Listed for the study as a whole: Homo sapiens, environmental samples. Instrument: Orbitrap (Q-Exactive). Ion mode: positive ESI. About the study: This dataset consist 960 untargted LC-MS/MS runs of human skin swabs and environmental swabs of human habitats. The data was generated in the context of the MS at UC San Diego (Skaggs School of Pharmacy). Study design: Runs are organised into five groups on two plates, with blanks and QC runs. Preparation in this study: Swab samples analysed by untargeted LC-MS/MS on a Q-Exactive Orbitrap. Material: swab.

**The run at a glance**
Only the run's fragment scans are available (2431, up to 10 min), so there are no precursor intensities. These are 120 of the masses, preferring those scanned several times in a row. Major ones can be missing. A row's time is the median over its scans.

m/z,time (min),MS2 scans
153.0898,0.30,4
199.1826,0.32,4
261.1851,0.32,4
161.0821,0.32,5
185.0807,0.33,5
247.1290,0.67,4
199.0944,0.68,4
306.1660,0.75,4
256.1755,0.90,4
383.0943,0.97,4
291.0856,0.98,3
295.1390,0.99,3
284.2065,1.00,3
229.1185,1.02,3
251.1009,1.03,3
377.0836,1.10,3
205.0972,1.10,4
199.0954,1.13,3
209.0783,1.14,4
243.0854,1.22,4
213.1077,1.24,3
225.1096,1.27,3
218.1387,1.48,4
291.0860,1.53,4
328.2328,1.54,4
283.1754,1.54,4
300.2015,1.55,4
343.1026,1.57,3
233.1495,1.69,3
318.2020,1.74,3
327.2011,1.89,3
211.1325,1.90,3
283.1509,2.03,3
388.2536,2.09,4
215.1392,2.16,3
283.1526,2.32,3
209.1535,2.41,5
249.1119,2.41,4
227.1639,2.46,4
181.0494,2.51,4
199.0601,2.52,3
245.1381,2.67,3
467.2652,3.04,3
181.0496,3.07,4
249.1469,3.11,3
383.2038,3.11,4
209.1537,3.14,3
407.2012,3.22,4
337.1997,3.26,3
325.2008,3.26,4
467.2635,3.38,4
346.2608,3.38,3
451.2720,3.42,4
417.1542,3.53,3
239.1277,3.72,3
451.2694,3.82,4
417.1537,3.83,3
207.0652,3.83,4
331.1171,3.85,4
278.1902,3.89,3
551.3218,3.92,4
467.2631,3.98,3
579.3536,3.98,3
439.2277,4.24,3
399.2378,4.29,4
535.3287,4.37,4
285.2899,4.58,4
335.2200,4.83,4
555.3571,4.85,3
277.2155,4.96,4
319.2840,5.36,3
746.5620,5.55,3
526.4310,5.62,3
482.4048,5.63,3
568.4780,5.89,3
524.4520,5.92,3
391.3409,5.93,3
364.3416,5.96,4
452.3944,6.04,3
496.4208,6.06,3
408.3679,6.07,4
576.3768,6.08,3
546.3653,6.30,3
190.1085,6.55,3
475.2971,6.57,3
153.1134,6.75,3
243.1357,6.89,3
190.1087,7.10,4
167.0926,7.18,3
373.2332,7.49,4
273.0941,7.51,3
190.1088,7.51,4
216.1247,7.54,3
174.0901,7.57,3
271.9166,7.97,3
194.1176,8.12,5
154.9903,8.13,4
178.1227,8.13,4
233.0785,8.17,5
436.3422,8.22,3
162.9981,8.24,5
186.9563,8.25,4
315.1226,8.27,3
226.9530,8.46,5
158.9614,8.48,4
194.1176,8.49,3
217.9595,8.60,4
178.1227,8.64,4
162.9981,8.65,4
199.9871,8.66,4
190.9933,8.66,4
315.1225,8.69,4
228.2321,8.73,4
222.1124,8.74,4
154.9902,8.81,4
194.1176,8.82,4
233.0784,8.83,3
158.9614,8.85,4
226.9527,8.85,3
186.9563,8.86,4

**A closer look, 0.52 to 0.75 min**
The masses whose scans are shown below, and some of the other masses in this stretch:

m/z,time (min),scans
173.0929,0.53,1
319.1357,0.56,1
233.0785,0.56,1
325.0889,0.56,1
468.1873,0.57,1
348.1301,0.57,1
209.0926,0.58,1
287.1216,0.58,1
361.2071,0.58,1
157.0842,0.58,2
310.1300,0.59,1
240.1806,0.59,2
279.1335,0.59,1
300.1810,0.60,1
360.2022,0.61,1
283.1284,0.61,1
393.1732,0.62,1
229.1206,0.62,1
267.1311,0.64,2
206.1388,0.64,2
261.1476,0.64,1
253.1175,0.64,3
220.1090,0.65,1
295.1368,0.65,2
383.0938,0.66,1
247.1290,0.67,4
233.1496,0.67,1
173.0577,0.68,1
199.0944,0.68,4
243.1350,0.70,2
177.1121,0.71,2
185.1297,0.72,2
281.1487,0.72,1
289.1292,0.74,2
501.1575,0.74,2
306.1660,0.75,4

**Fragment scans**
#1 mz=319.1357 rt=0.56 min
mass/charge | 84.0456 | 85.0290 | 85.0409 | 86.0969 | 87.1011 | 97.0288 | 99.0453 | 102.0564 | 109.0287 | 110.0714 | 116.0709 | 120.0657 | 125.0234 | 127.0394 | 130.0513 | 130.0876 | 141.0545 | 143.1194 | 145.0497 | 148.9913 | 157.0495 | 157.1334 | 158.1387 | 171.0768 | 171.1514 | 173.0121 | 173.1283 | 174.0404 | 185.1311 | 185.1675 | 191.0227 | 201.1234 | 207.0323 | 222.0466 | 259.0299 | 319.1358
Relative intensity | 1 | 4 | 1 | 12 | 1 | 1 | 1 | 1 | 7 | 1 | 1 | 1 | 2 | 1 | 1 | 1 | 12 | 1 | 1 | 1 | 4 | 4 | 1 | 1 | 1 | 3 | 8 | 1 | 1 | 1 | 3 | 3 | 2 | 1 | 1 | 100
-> Probably not a sample metabolite as such: magnesium adduct ion, MgC14H24O5Na+. (p = 0.55)

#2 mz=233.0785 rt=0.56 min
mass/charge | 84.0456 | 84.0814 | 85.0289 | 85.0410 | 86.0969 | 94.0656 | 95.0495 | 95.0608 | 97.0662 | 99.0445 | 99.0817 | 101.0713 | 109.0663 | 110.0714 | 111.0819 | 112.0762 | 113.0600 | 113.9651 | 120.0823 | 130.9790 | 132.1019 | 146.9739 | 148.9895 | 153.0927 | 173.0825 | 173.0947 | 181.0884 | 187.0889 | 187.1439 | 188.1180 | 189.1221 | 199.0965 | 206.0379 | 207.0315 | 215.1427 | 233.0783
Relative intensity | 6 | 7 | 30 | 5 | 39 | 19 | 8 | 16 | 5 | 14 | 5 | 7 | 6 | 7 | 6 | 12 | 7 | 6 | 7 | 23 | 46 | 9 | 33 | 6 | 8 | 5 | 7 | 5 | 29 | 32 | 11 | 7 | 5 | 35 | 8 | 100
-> Low-mass fragments fit 113.0600 C6H9O2+, 112.0762 C6H10NO+, 101.0713 C4H9N2O+, 99.0445 C5H7O2+, 95.0608 C5H7N2+, 95.0495 C6H7O+, 94.0656 C6H8N+, 86.0969 C5H12N+, 85.0289 C4H5O2+, 84.0814 C5H10N+.

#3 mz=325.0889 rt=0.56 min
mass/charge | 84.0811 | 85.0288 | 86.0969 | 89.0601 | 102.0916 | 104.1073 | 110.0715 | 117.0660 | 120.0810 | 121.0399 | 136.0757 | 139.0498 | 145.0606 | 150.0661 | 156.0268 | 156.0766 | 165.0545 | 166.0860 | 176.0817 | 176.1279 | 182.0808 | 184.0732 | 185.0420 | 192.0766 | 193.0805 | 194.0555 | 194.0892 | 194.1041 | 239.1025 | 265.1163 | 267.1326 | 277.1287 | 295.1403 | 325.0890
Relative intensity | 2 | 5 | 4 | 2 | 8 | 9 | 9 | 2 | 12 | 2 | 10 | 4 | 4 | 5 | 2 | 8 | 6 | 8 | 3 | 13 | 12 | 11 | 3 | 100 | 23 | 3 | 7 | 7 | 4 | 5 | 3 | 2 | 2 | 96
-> Low-mass fragments fit 156.0766 C6H10N3O2+, 120.0810 C8H10N+, 104.1073 C5H14NO+, 102.0916 C5H12NO+.

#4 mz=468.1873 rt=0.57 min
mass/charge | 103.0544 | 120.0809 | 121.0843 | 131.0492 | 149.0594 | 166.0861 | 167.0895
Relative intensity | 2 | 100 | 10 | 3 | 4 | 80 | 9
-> Low-mass fragments fit 120.0809 C8H10N+.

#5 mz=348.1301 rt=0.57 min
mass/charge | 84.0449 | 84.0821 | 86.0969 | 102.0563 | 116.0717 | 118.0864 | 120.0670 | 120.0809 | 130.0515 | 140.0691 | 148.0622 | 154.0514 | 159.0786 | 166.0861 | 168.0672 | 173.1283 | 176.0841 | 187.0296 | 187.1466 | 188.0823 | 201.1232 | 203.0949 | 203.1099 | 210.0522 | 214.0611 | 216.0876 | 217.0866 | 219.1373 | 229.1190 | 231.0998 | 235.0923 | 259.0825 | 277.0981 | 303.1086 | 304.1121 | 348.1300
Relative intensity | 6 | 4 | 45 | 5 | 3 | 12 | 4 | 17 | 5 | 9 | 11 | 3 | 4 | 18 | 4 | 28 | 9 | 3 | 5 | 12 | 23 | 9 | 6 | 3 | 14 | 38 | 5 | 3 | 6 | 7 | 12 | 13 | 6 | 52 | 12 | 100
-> Tentatively Kinetin Riboside, OCC1OC(n2cnc3c(NCc4ccco4)ncnc32)C(O)C1O (C15H17N5O5, [M+H]+). (p = 0.52).
Candidates for C15H17N5O5 [M+H]+, with the chance of each:
- Kinetin Riboside, OCC1OC(n2cnc3c(NCc4ccco4)ncnc32)C(O)C1O: 52%
- something else: 48%
Annotated peaks:
- 348.1300 C15H18N5O5+ precursor
- 303.1086 C14H15N4O4+
- 259.0825 C12H11N4O3+
- 231.0998 C12H13N3O2+•
- 216.0876 C10H10N5O+
- 214.0611 C11H8N3O2+
- 203.0949 C12H13NO2+•
- 188.0823 C10H10N3O+
- 176.0841 C11H12O2+•
- 166.0861 C9H12NO2+
- 148.0622 C6H6N5+
- 140.0691 C5H8N4O+•
- 120.0809 C8H10N+
- 118.0864 C5H12NO2+
- 86.0969 C5H12N+
- 84.0449 C4H6NO+

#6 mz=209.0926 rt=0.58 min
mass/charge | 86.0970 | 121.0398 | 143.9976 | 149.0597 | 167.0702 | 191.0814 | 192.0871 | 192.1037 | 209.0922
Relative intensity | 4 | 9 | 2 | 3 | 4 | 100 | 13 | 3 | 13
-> Probably not a sample metabolite as such: calcium adduct ion, CaC7H18N2ONa+. (p = 0.62)

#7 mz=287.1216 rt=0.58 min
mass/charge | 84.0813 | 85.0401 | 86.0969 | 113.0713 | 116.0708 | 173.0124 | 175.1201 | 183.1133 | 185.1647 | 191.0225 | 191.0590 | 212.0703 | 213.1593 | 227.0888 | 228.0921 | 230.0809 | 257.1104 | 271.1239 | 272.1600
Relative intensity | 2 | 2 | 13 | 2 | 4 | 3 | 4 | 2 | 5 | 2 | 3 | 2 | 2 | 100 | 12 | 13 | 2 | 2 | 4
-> Low-mass fragments fit 86.0969 C5H12N+. Tentative formulas, best first: C16H19N2OS+, score 0.09.

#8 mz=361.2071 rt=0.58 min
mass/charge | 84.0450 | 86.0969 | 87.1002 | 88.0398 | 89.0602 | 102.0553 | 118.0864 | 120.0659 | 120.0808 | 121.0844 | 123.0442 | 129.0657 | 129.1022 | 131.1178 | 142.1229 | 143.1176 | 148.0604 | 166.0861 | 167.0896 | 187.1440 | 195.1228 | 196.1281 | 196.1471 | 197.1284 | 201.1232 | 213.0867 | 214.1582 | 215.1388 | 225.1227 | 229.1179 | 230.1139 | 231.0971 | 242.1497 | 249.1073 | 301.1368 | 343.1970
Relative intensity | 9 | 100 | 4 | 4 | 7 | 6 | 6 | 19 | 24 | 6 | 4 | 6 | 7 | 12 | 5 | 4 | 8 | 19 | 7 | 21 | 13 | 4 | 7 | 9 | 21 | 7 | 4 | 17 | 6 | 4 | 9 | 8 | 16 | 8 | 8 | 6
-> Tentatively Leu-Gln-Thr, CC(C)CC(N)C(=O)NC(CCC(N)=O)C(=O)NC(C(=O)O)C(C)O or a related isomer (C15H28N4O6, [M+H]+). (p = 0.51).
Candidates for C15H28N4O6 [M+H]+, with the chance of each:
- Leu-Gln-Thr, CC(C)CC(N)C(=O)NC(CCC(N)=O)C(=O)NC(C(=O)O)C(C)O: 32%
- Leu-Thr-Gln, CC(C)CC(N)C(=O)NC(C(=O)NC(CCC(N)=O)C(=O)O)C(C)O: 5%
- Ile-Gln-Thr, CCC(C)C(N)C(=O)NC(CCC(N)=O)C(=O)NC(C(=O)O)C(C)O: 5%
- something else: 58%
Annotated peaks:
- 343.1970 C15H27N4O5+
- 249.1073 C9H17N2O6+
- 242.1497 C11H20N3O3+
- 231.0971 C9H15N2O5+
- 230.1139 C9H16N3O4+
- 229.1179 C10H17N2O4+
- 225.1227 C11H17N2O3+
- 215.1388 C10H19N2O3+
- 213.0867 C9H13N2O4+
- 201.1232 C9H17N2O3+
- 197.1284 C10H17N2O2+
- 195.1228 C8H19O5+
- 187.1440 C9H19N2O2+
- 166.0861 C9H12NO2+
- 148.0604 C5H10NO4+
- 143.1176 C7H15N2O+
- 142.1229 C8H16NO+
- 131.1178 C6H15N2O+
- 129.1022 C6H13N2O+
- 129.0657 C5H9N2O2+
- 123.0442 C7H7O2+
- 120.0808 C8H10N+
- 120.0659 C4H10NO3+
- 118.0864 C5H12NO2+
- 102.0553 C4H8NO2+
- 89.0602 C4H9O2+
- 88.0398 C3H6NO2+
- 86.0969 C5H12N+
- 84.0450 C4H6NO+

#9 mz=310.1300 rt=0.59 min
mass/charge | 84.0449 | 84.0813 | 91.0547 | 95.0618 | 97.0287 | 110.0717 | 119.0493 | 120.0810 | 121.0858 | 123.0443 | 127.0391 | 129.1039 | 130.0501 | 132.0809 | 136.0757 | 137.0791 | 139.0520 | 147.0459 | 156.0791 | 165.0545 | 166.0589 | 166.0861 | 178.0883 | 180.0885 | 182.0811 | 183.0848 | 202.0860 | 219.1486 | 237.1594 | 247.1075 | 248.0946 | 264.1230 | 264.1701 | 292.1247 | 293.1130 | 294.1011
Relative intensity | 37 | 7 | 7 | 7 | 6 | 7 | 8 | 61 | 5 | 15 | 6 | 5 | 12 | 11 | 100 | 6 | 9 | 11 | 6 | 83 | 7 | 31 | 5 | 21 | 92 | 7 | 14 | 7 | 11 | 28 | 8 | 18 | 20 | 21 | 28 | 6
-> C15H20NO6+; most likely C15H19NO6 as [M+H]+. No structure assigned. (p = 0.83). Likely class: Carboxylic acids and derivatives.
Candidates for C15H19NO6 [M+H]+, with the chance of each:
- O=C(O)CCCCC(=O)NC(Cc1ccc(O)cc1)C(=O)O (in silico): 6%
- CC(CC(=O)O)CC(=O)NC(Cc1ccc(O)cc1)C(=O)O (in silico): 4%
- something else: 90%
Annotated peaks:
- 264.1230 C14H18NO4+
- 202.0860 C12H12NO2+
- 182.0811 C9H12NO3+
- 166.0861 C9H12NO2+
- 165.0545 C9H9O3+
- 136.0757 C8H10NO+
- 132.0809 C9H10N+
- 130.0501 C5H8NO3+
- 127.0391 C6H7O3+
- 123.0443 C7H7O2+
- 120.0810 C8H10N+
- 119.0493 C8H7O+
- 97.0287 C5H5O2+
- 91.0547 C7H7+
- 84.0813 C5H10N+
- 84.0449 C4H6NO+

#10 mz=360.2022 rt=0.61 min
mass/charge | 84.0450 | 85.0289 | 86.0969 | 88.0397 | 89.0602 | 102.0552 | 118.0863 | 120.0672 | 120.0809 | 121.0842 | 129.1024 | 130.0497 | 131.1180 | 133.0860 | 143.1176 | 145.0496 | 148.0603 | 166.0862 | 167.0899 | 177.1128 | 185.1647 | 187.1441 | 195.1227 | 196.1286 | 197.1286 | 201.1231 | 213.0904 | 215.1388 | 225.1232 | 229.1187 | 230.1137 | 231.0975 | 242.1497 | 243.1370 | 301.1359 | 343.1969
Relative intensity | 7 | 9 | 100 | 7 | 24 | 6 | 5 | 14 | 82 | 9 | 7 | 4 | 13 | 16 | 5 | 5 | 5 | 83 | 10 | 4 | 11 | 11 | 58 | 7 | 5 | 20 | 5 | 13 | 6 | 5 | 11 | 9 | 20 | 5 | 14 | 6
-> Ion formula probably C17H30NO7+. A better scan would help confirm this. (p = 0.80).
Annotated peaks:
- 243.1370 C16H19O2+
- 213.0904 C14H13O2+
- 195.1227 C8H19O5+
- 177.1128 C8H17O4+
- 166.0862 C9H12NO2+
- 145.0496 C6H9O4+
- 133.0860 C6H13O3+
- 89.0602 C4H9O2+
- 85.0289 C4H5O2+

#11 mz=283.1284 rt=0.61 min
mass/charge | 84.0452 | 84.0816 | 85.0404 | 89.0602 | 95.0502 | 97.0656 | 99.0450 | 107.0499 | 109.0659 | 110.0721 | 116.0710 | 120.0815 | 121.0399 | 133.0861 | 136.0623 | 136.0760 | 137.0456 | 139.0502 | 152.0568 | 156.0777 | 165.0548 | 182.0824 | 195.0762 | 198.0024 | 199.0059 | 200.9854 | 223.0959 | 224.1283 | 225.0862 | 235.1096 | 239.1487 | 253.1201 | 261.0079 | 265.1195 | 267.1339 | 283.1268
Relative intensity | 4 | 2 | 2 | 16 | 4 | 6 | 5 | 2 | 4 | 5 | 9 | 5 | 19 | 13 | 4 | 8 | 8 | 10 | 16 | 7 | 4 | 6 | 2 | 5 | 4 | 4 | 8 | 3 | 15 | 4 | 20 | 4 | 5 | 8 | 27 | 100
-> Low-mass fragments fit 139.0502 C6H7N2O2+, 136.0760 C8H10NO+, 133.0861 C6H13O3+, 120.0815 C8H10N+, 116.0710 C5H10NO2+, 107.0499 C7H7O+, 99.0450 C5H7O2+, 97.0656 C6H9O+, 89.0602 C4H9O2+, 85.0404 C3H5N2O+, 84.0816 C5H10N+, 84.0452 C4H6NO+.

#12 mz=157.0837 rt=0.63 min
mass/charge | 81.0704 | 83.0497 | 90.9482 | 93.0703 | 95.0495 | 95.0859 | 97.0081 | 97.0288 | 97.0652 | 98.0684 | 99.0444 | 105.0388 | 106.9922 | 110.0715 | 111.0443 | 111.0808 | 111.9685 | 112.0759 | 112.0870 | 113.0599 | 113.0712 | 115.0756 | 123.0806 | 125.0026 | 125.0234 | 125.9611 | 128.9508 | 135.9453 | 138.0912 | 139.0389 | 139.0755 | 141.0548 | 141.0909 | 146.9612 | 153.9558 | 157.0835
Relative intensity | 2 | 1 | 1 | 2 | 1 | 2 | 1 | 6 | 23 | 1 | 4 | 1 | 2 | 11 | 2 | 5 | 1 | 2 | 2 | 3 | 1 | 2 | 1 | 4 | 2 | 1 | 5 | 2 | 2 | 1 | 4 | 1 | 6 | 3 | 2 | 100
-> Ion formula probably C6H14NaO3+. The call may need more than this one scan.

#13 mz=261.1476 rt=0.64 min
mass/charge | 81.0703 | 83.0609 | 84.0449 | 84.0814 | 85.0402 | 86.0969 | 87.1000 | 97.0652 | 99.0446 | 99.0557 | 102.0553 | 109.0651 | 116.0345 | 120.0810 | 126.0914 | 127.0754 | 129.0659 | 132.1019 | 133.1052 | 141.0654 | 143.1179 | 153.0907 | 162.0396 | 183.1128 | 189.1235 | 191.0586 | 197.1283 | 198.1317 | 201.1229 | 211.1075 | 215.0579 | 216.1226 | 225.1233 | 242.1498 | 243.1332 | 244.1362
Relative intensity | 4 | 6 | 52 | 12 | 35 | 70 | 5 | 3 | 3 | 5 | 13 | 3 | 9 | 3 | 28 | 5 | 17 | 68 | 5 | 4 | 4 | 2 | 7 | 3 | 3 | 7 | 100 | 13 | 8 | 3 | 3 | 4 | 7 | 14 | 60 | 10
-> Low-mass fragments fit 99.0557 C4H7N2O+, 86.0969 C5H12N+, 85.0402 C3H5N2O+, 84.0814 C5H10N+, 84.0449 C4H6NO+, 83.0609 C4H7N2+.

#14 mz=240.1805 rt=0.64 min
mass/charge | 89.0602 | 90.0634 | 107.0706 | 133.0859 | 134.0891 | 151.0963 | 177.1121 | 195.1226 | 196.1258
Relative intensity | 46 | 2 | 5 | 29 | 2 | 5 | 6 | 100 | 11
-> Likely 3,6,9,12-Tetraoxatetradecan-1-ol, CCOCCOCCOCCOCCO (C10H22O5, [M+NH4]+). (p = 0.73). Likely class: Organooxygen compounds.
Candidates for C10H22O5 [M+NH4]+, with the chance of each:
- 3,6,9,12-Tetraoxatetradecan-1-ol, CCOCCOCCOCCOCCO: 73%
- something else: 27%
Annotated peaks:
- 195.1226 C8H19O5+
- 177.1121 C8H17O4+
- 151.0963 C6H15O4+ from *OCCOCCOCCO
- 107.0706 C4H11O3+ from *OCCOCCO
- 89.0602 C4H9O2+

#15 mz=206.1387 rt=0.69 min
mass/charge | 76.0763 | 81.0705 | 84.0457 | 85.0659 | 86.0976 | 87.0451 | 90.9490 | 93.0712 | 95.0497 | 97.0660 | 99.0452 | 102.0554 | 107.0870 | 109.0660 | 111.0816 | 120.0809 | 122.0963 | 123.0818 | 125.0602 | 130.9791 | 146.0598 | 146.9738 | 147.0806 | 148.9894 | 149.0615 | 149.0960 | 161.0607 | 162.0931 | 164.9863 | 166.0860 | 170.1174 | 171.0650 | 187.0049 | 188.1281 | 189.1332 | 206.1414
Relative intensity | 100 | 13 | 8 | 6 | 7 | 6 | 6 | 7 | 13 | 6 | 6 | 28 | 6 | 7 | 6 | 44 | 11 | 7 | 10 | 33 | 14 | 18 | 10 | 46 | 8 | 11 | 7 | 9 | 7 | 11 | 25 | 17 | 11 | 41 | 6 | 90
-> Losses from the precursor: H2O to 188.1281, 2 H2O to 170.1174. Low-mass fragments fit 102.0554 C4H8NO2+, 76.0763 C3H10NO+.

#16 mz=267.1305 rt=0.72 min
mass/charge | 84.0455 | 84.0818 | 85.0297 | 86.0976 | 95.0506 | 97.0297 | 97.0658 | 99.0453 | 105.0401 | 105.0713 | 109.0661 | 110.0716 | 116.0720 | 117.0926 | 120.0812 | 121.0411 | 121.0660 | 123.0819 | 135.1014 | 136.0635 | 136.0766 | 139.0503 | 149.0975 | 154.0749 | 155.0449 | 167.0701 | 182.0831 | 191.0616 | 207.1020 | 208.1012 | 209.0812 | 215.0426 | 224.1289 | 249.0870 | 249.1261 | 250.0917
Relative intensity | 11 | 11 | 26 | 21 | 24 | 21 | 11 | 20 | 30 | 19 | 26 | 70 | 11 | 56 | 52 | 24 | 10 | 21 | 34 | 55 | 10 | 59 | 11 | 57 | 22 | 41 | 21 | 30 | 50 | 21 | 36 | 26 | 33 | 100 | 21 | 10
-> Low-mass fragments fit 135.1014 C6H15O3+.

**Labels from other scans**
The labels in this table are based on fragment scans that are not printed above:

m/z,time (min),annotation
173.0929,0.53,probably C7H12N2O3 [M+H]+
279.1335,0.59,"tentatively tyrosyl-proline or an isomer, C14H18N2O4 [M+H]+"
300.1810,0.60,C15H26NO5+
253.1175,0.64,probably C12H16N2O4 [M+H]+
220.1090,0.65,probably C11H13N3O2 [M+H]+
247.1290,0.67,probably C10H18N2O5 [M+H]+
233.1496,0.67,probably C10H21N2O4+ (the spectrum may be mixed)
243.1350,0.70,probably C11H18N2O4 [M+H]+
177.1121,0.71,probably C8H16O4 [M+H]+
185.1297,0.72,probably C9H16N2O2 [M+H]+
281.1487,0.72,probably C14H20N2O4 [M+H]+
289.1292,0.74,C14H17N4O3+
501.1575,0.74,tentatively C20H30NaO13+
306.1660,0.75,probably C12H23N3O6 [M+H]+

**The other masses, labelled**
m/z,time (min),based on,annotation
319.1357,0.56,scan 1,probably a magnesium adduct ion
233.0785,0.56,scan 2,unknown
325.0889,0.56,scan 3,unknown
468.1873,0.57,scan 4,unknown
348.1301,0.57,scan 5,"tentatively Kinetin Riboside, C15H17N5O5 [M+H]+"
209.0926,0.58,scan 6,probably a calcium adduct ion
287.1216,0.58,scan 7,unknown
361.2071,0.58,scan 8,"tentatively Leu-Gln-Thr or an isomer, C15H28N4O6 [M+H]+"
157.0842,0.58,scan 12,tentatively C6H14NaO3+
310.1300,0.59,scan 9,probably C15H19NO6 [M+H]+
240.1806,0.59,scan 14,"likely 3,6,9,12-Tetraoxatetradecan-1-ol, C10H22O5 [M+NH4]+, usually a lab contaminant"
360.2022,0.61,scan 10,tentatively C17H30NO7+
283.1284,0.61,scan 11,unknown
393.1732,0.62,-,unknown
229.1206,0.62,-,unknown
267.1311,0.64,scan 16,unknown
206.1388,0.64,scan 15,unknown
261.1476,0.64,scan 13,unknown
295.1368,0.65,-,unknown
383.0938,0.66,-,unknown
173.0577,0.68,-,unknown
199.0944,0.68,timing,probably [M+Na]+ of the molecule that gives 177.1121 (C8H16O4)

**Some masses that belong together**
- At 0.71 min, 2 masses probably come from one molecule, C8H16O4: 177.1121 [M+H]+ and 199.0944 [M+Na]+.